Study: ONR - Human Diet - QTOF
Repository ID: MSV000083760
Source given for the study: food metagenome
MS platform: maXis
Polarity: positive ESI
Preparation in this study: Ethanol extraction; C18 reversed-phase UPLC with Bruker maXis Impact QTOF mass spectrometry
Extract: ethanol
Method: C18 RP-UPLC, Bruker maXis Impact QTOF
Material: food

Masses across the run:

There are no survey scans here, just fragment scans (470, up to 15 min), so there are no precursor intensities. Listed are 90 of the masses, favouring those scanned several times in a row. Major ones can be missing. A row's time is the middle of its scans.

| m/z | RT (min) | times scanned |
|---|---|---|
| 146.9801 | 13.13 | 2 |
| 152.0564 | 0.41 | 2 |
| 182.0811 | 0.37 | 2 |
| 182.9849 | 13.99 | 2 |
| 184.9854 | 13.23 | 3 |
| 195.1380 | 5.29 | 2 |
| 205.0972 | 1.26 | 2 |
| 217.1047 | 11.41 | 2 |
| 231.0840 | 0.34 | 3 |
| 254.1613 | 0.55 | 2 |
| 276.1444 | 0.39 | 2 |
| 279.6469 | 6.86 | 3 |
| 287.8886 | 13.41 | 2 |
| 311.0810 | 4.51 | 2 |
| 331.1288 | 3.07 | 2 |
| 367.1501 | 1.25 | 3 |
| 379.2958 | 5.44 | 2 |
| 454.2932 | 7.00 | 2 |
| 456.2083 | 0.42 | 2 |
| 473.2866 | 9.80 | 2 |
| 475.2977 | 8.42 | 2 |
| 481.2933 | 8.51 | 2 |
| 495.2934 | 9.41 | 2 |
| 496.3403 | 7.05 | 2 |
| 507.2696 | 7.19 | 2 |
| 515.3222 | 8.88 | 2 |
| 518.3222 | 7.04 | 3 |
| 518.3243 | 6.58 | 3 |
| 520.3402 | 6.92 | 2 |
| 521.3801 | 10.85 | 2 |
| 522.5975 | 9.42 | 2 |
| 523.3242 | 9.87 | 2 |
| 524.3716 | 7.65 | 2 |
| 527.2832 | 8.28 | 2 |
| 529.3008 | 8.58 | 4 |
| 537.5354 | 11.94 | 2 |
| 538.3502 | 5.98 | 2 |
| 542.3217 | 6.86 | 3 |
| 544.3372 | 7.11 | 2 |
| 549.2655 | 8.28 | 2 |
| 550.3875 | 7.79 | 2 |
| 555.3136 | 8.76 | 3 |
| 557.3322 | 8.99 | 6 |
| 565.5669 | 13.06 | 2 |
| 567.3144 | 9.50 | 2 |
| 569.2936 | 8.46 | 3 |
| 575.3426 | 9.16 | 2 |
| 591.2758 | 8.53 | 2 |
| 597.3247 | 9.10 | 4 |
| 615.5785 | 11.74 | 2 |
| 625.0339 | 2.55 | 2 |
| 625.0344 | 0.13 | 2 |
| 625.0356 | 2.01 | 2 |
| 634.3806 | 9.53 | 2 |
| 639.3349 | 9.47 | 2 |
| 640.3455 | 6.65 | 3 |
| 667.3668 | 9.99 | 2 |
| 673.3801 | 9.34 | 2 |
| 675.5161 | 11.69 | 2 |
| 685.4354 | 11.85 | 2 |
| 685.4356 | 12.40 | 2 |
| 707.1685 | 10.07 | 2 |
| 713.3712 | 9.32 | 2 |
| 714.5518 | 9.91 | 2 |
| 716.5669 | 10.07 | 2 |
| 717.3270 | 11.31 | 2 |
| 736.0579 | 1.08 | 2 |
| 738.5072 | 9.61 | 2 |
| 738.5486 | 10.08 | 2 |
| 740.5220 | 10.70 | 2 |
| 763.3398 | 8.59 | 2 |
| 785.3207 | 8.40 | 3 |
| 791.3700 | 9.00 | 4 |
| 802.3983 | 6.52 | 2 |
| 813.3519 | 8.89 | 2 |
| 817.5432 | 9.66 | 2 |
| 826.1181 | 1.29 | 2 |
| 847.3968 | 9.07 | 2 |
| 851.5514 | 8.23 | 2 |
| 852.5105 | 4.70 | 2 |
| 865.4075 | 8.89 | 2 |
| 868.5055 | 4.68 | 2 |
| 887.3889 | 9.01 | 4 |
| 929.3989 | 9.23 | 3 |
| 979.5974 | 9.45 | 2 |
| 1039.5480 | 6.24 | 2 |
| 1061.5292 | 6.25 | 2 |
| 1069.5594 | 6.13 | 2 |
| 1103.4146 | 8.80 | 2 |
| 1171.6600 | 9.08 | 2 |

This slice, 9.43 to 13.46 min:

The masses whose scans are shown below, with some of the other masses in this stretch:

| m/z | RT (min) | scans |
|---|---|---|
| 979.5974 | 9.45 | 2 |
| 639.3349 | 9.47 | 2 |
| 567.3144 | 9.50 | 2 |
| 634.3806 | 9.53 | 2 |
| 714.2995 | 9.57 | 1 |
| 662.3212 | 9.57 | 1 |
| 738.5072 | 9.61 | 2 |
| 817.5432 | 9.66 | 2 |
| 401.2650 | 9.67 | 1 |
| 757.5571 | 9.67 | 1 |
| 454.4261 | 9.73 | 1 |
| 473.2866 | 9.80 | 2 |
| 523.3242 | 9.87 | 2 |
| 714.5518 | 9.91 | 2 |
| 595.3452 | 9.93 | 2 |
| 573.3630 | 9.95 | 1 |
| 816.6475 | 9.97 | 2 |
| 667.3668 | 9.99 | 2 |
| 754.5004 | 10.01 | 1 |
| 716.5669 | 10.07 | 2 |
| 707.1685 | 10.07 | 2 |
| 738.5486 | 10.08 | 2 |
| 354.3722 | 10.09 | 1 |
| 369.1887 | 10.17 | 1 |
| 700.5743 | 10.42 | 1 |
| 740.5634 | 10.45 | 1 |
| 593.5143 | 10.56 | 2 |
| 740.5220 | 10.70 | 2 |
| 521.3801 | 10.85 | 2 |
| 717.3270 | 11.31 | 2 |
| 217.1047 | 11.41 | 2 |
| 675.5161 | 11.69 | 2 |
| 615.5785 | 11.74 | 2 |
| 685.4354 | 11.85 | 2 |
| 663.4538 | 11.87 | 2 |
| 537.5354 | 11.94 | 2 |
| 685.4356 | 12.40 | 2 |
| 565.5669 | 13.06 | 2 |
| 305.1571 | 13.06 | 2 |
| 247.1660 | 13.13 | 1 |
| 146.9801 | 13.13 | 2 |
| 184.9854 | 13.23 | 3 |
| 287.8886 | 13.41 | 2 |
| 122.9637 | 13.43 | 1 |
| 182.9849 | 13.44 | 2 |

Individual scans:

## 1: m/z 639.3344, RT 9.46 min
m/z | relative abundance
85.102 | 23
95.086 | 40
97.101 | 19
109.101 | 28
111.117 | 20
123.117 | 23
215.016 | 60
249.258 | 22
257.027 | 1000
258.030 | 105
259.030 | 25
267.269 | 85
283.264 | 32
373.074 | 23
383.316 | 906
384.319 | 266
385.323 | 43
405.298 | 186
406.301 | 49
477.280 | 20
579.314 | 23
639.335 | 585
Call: [M+Na]+ of C31H52O12; a weak lead is CCCCCCCCCCCCCCCCCC(=O)OCC(COC(=O)C(OC(C)=O)C(OC(C)=O)C(=O)O)OC(C)=O or something close to it. Confidence 0.63. Class: Carboxylic acids and derivatives.
Assigned peaks:
  215.016 = C6H8NaO7+
  257.027 = C8H10NaO8+
  383.316 = C23H43O4+
  639.335 = precursor

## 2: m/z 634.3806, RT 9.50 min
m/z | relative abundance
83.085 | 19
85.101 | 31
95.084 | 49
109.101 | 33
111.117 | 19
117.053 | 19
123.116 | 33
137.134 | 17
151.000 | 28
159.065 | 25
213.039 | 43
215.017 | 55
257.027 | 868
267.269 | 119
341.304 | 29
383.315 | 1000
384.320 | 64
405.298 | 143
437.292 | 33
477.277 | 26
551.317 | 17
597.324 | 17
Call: Comes out with scan 1, and together they fit one molecule, C31H52O12, as [M+Na]+ there and [M+NH4]+ here. That would make the ion C31H56NO12+.

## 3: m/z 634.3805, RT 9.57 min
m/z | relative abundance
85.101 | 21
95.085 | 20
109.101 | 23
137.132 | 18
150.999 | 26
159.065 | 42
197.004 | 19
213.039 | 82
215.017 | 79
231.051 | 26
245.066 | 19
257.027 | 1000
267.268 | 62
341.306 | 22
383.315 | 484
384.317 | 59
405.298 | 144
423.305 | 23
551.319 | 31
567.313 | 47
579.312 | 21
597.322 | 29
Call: Elutes with scan 1, and the two masses fit one molecule, C31H52O12, as [M+Na]+ there and [M+NH4]+ here. The ion is then C31H56NO12+.

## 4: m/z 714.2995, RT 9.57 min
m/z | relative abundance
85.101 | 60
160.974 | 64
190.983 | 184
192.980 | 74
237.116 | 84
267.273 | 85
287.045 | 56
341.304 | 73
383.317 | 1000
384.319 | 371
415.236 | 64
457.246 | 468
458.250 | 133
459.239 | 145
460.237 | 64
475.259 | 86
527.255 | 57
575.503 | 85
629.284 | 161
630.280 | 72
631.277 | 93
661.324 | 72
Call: Small ions: 85.101 C6H13+.

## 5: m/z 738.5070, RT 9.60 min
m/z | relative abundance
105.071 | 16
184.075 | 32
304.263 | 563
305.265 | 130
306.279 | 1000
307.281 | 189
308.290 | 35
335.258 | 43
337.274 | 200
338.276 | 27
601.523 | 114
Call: [M+H]+ of C41H72NO8P; a weak lead is CCC=CCC=CCC=CCCCCCCCC(=O)OCC(O)COP(=O)(O)OCCNC(=O)CCCCCCCC=CCC=CCCCCC or something close to it. Confidence 0.51. Class: Glycerophospholipids.
Assigned peaks:
  304.263 = C20H34NO+
  306.279 = C20H36NO+
  335.258 = C21H35O3+
  337.274 = C21H37O3+

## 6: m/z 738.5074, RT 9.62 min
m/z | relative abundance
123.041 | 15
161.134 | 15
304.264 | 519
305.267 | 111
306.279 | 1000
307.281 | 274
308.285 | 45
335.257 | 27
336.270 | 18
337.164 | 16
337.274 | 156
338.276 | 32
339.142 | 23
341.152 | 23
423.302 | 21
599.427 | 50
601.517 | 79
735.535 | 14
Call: [M+H]+ of C41H72NO8P; a weak lead is CCC=CCC=CCC=CCCCCCCCC(=O)OCC(O)COP(=O)(O)OCCNC(=O)CCCCCCCC=CCC=CCCCCC or something close to it. Confidence 0.50. Class: Glycerophospholipids.
Assigned peaks:
  306.279 = C20H36NO+
  601.517 = C39H69O4+ loss of C2H4NO4P

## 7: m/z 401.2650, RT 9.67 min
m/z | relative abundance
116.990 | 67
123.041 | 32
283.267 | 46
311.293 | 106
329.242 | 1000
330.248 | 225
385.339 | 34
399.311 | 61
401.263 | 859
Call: Candidate ion formulas, none certain: C20H37N2O6+, score 0.10.

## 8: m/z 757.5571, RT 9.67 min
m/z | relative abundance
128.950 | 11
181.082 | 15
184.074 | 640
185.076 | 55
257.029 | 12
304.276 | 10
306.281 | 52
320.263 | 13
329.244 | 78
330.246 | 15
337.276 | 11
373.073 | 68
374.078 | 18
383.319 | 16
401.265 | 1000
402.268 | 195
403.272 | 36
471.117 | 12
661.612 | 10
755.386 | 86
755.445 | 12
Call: Probably PC 34:3, C42H78NO8P, as [M+H]+. What was isolated is the M+1 isotope of that ion. Confidence 0.87.

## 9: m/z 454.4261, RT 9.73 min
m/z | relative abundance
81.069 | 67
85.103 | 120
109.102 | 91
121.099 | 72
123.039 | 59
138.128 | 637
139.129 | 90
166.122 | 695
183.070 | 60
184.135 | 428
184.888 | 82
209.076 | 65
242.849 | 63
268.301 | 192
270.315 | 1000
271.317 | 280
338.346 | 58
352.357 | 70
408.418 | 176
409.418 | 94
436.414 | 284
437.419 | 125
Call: Losses from the precursor: H2O to 436.414. Candidate ion formulas, none certain: C28H56NO3+, score 0.94. If right, neutral C28H55NO3, [M+H]+. If C28H56NO3+: fragment formulas: 436.414 C28H54NO2+, 408.418 C27H54NO+, 352.357 C23H46NO+, 270.315 C18H40N+, 166.122 C10H16NO+, 138.128 C9H16N+, 81.069 C6H9+.

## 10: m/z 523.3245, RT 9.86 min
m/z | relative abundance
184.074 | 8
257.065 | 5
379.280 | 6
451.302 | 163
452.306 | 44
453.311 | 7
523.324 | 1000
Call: C27H48NaO8+; most likely C27H48O8 as [M+Na]+. No structure assigned. Confidence 0.77.
Assigned peaks:
  451.302 = C24H44NaO6+ loss of C3H4O2
  523.324 = precursor

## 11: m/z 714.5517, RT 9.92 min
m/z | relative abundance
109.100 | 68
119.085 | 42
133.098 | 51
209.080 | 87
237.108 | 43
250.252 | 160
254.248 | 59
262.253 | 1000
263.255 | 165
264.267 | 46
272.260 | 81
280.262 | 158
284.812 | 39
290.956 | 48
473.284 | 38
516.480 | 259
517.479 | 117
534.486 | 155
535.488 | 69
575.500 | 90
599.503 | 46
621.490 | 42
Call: Tentatively the lipid HexCer 34:2;O3 (C40H75NO9, [M+H]+). Confidence 0.51.
Assigned peaks:
  119.085 = C9H11+
  209.080 = C11H13O4+
  250.252 = C17H32N+
  254.248 = C16H32NO+
  262.253 = C18H32N+
  280.262 = C18H34NO+
  534.486 = C34H64NO3+ loss of C6H12O6
  599.503 = C39H67O4+
  621.490 = C34H69O9+ loss of C6H7N

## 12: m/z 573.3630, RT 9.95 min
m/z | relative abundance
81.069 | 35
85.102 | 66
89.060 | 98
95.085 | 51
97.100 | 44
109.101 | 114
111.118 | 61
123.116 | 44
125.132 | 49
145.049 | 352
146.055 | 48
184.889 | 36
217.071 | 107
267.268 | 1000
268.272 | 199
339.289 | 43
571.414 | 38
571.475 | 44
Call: [M+H]+ of C30H52O10; a weak lead is CC(C)CCCCCCCCCCCCCCC(=O)OC(C)C(=O)OC(C)C(=O)OC(C)C(=O)OC(C)C(=O)O or something close to it. Confidence 0.52. Class: Carboxylic acids and derivatives.
Possible structures for C30H52O10 [M+H]+ (probability):
  CC(C)CCCCCCCCCCCCCCC(=O)OC(C)C(=O)OC(C)C(=O)OC(C)C(=O)OC(C)C(=O)O: 0.27
  CCCCCCCCCCCCCCCCCC(=O)OC(C)C(=O)OC(C)C(=O)OC(C)C(=O)OC(C)C(=O)O: 0.19
  something else: 0.54
Assigned peaks:
  85.102 = C6H13+
  89.060 = C4H9O2+
  95.085 = C7H11+
  97.100 = C7H13+
  109.101 = C8H13+
  123.116 = C9H15+
  125.132 = C9H17+
  145.049 = C6H9O4+
  267.268 = C18H35O+
  339.289 = C21H39O3+

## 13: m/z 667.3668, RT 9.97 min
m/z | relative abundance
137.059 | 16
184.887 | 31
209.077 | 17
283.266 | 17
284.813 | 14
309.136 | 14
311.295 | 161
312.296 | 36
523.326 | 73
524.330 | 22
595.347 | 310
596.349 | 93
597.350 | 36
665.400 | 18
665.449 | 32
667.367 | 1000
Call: Best ion formula, uncertain: C33H56NaO12+. This spectrum alone may not be enough to confirm it. Confidence 0.55.
Possible structures for C33H56O12 [M+Na]+ (probability):
  COC(=O)CCCCCCCC(=O)OCC(COC(=O)CCCCCCCC(=O)OC)OC(=O)CCCCCCCC(=O)OC (in silico): 0.11
  something else: 0.89
Assigned peaks:
  137.059 = C8H9O2+
  209.077 = C9H14NaO4+
  311.295 = C20H39O2+
  523.326 = C29H47O8+ loss of C4H9NaO4
  595.347 = C32H51O10+
  667.367 = precursor

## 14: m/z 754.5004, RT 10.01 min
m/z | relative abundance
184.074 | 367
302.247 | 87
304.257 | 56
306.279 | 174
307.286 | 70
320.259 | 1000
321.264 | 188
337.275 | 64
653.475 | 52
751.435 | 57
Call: Best ion formula, uncertain: C41H73NO9P+.

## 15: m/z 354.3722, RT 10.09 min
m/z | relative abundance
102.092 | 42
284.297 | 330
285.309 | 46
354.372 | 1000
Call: Ion formula C23H48NO+; adduct and structure open. A better scan would help confirm this.

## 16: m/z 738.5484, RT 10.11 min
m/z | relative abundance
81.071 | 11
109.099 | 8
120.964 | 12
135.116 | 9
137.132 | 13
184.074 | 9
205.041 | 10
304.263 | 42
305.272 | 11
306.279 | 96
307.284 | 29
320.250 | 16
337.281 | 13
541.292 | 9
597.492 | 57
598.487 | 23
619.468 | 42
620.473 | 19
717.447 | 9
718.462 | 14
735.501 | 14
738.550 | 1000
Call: C40H77NNaO9+; most likely C40H77NO9 as [M+Na]+. No structure assigned. This ion alone may not settle the call. Confidence 0.72.
Assigned peaks:
  135.116 = C10H15+
  137.132 = C10H17+
  304.263 = C20H34NO+
  306.279 = C20H36NO+
  320.250 = C24H32+•
  738.550 = precursor

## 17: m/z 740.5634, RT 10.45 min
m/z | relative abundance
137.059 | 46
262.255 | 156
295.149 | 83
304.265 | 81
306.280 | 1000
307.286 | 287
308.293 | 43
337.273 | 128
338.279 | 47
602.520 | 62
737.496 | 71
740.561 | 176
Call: Ion formula C40H79NNaO9+; adduct and structure open. This ion alone may not settle the call.

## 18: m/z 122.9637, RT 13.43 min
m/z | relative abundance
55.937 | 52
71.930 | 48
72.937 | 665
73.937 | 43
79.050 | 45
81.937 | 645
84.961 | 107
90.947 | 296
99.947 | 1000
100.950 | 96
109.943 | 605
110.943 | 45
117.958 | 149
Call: Reads as inorganic or metal-containing ion. Confidence 0.80.

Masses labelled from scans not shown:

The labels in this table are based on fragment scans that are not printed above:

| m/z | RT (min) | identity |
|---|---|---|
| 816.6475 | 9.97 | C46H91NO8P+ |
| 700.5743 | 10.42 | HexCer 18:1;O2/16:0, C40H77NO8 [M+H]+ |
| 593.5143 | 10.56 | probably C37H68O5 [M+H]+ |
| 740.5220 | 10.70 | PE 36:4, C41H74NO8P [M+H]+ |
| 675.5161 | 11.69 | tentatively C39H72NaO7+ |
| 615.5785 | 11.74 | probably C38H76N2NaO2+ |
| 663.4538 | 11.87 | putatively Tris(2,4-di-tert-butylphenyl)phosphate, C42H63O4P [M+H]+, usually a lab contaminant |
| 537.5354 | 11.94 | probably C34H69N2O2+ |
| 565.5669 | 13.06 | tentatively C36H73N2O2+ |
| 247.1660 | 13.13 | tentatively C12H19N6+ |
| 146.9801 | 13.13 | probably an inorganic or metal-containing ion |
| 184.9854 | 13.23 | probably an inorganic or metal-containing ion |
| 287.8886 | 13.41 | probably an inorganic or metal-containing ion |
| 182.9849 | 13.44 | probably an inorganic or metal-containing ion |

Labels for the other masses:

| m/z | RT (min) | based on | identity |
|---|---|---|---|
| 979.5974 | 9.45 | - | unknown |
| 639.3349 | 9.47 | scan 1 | tentatively CCCCCCCCCCCCCCCCCC(=O)OCC(COC(=O)C(OC(C)=O)C(OC(C)=O)C(=O)O)OC(C)=O or an isomer, C31H52O12 [M+Na]+ |
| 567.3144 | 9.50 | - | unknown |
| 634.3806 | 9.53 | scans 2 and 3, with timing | probably [M+NH4]+ of the molecule that gives 639.3349 (C31H52O12) |
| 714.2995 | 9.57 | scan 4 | unknown |
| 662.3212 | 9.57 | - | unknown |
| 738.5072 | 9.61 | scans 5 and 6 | tentatively CCC=CCC=CCC=CCCCCCCCC(=O)OCC(O)COP(=O)(O)OCCNC(=O)CCCCCCCC=CCC=CCCCCC or an isomer, C41H72NO8P [M+H]+ |
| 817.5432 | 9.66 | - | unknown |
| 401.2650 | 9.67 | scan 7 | unknown |
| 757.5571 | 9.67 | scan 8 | perhaps an isotope peak of C42H79NO8P+ |
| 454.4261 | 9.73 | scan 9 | unknown |
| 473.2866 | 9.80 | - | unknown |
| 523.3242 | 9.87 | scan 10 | probably C27H48O8 [M+Na]+ |
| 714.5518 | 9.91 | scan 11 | tentatively HexCer 34:2;O3, C40H75NO9 [M+H]+ |
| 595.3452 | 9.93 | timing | probably [M+Na]+ of the molecule that gives 573.3630 (C30H52O10) |
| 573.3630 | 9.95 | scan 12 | tentatively CC(C)CCCCCCCCCCCCCCC(=O)OC(C)C(=O)OC(C)C(=O)OC(C)C(=O)OC(C)C(=O)O or an isomer, C30H52O10 [M+H]+ |
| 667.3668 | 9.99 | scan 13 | tentatively C33H56NaO12+ |
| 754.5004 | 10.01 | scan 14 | tentatively C41H73NO9P+ |
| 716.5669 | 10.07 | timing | probably [M+H]+ of the molecule that gives 738.5486 (C40H77NO9) |
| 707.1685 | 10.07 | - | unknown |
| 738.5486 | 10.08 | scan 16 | probably C40H77NO9 [M+Na]+ |
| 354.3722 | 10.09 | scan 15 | probably C23H48NO+ |
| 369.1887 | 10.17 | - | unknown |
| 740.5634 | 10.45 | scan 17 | probably C40H79NNaO9+ |
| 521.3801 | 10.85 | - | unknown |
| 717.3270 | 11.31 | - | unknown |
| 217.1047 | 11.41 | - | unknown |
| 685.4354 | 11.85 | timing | probably [M+Na]+ of the molecule that gives 663.4538 (putatively Tris(2,4-di-tert-butylphenyl)phosphate), usually a lab contaminant |
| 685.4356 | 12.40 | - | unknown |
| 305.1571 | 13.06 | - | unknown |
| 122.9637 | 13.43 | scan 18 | probably an inorganic or metal-containing ion |

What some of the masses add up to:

- At 9.47 min, 2 masses probably come from one molecule, tentatively CCCCCCCCCCCCCCCCCC(=O)OCC(COC(=O)C(OC(C)=O)C(OC(C)=O)C(=O)O)OC(C)=O or an isomer (C31H52O12): 639.3349 [M+Na]+ and 634.3806 [M+NH4]+.
- At 9.95 min, 2 masses probably come from one molecule, tentatively CC(C)CCCCCCCCCCCCCCC(=O)OC(C)C(=O)OC(C)C(=O)OC(C)C(=O)OC(C)C(=O)O or an isomer (C30H52O10): 573.3630 [M+H]+ and 595.3452 [M+Na]+.
- At 10.08 min, 2 masses probably come from one molecule, C40H77NO9: 738.5486 [M+Na]+ and 716.5669 [M+H]+.
- At 11.87 min, 2 masses probably come from one molecule, putatively Tris(2,4-di-tert-butylphenyl)phosphate (C42H63O4P), usually a lab contaminant: 663.4538 [M+H]+ and 685.4354 [M+Na]+.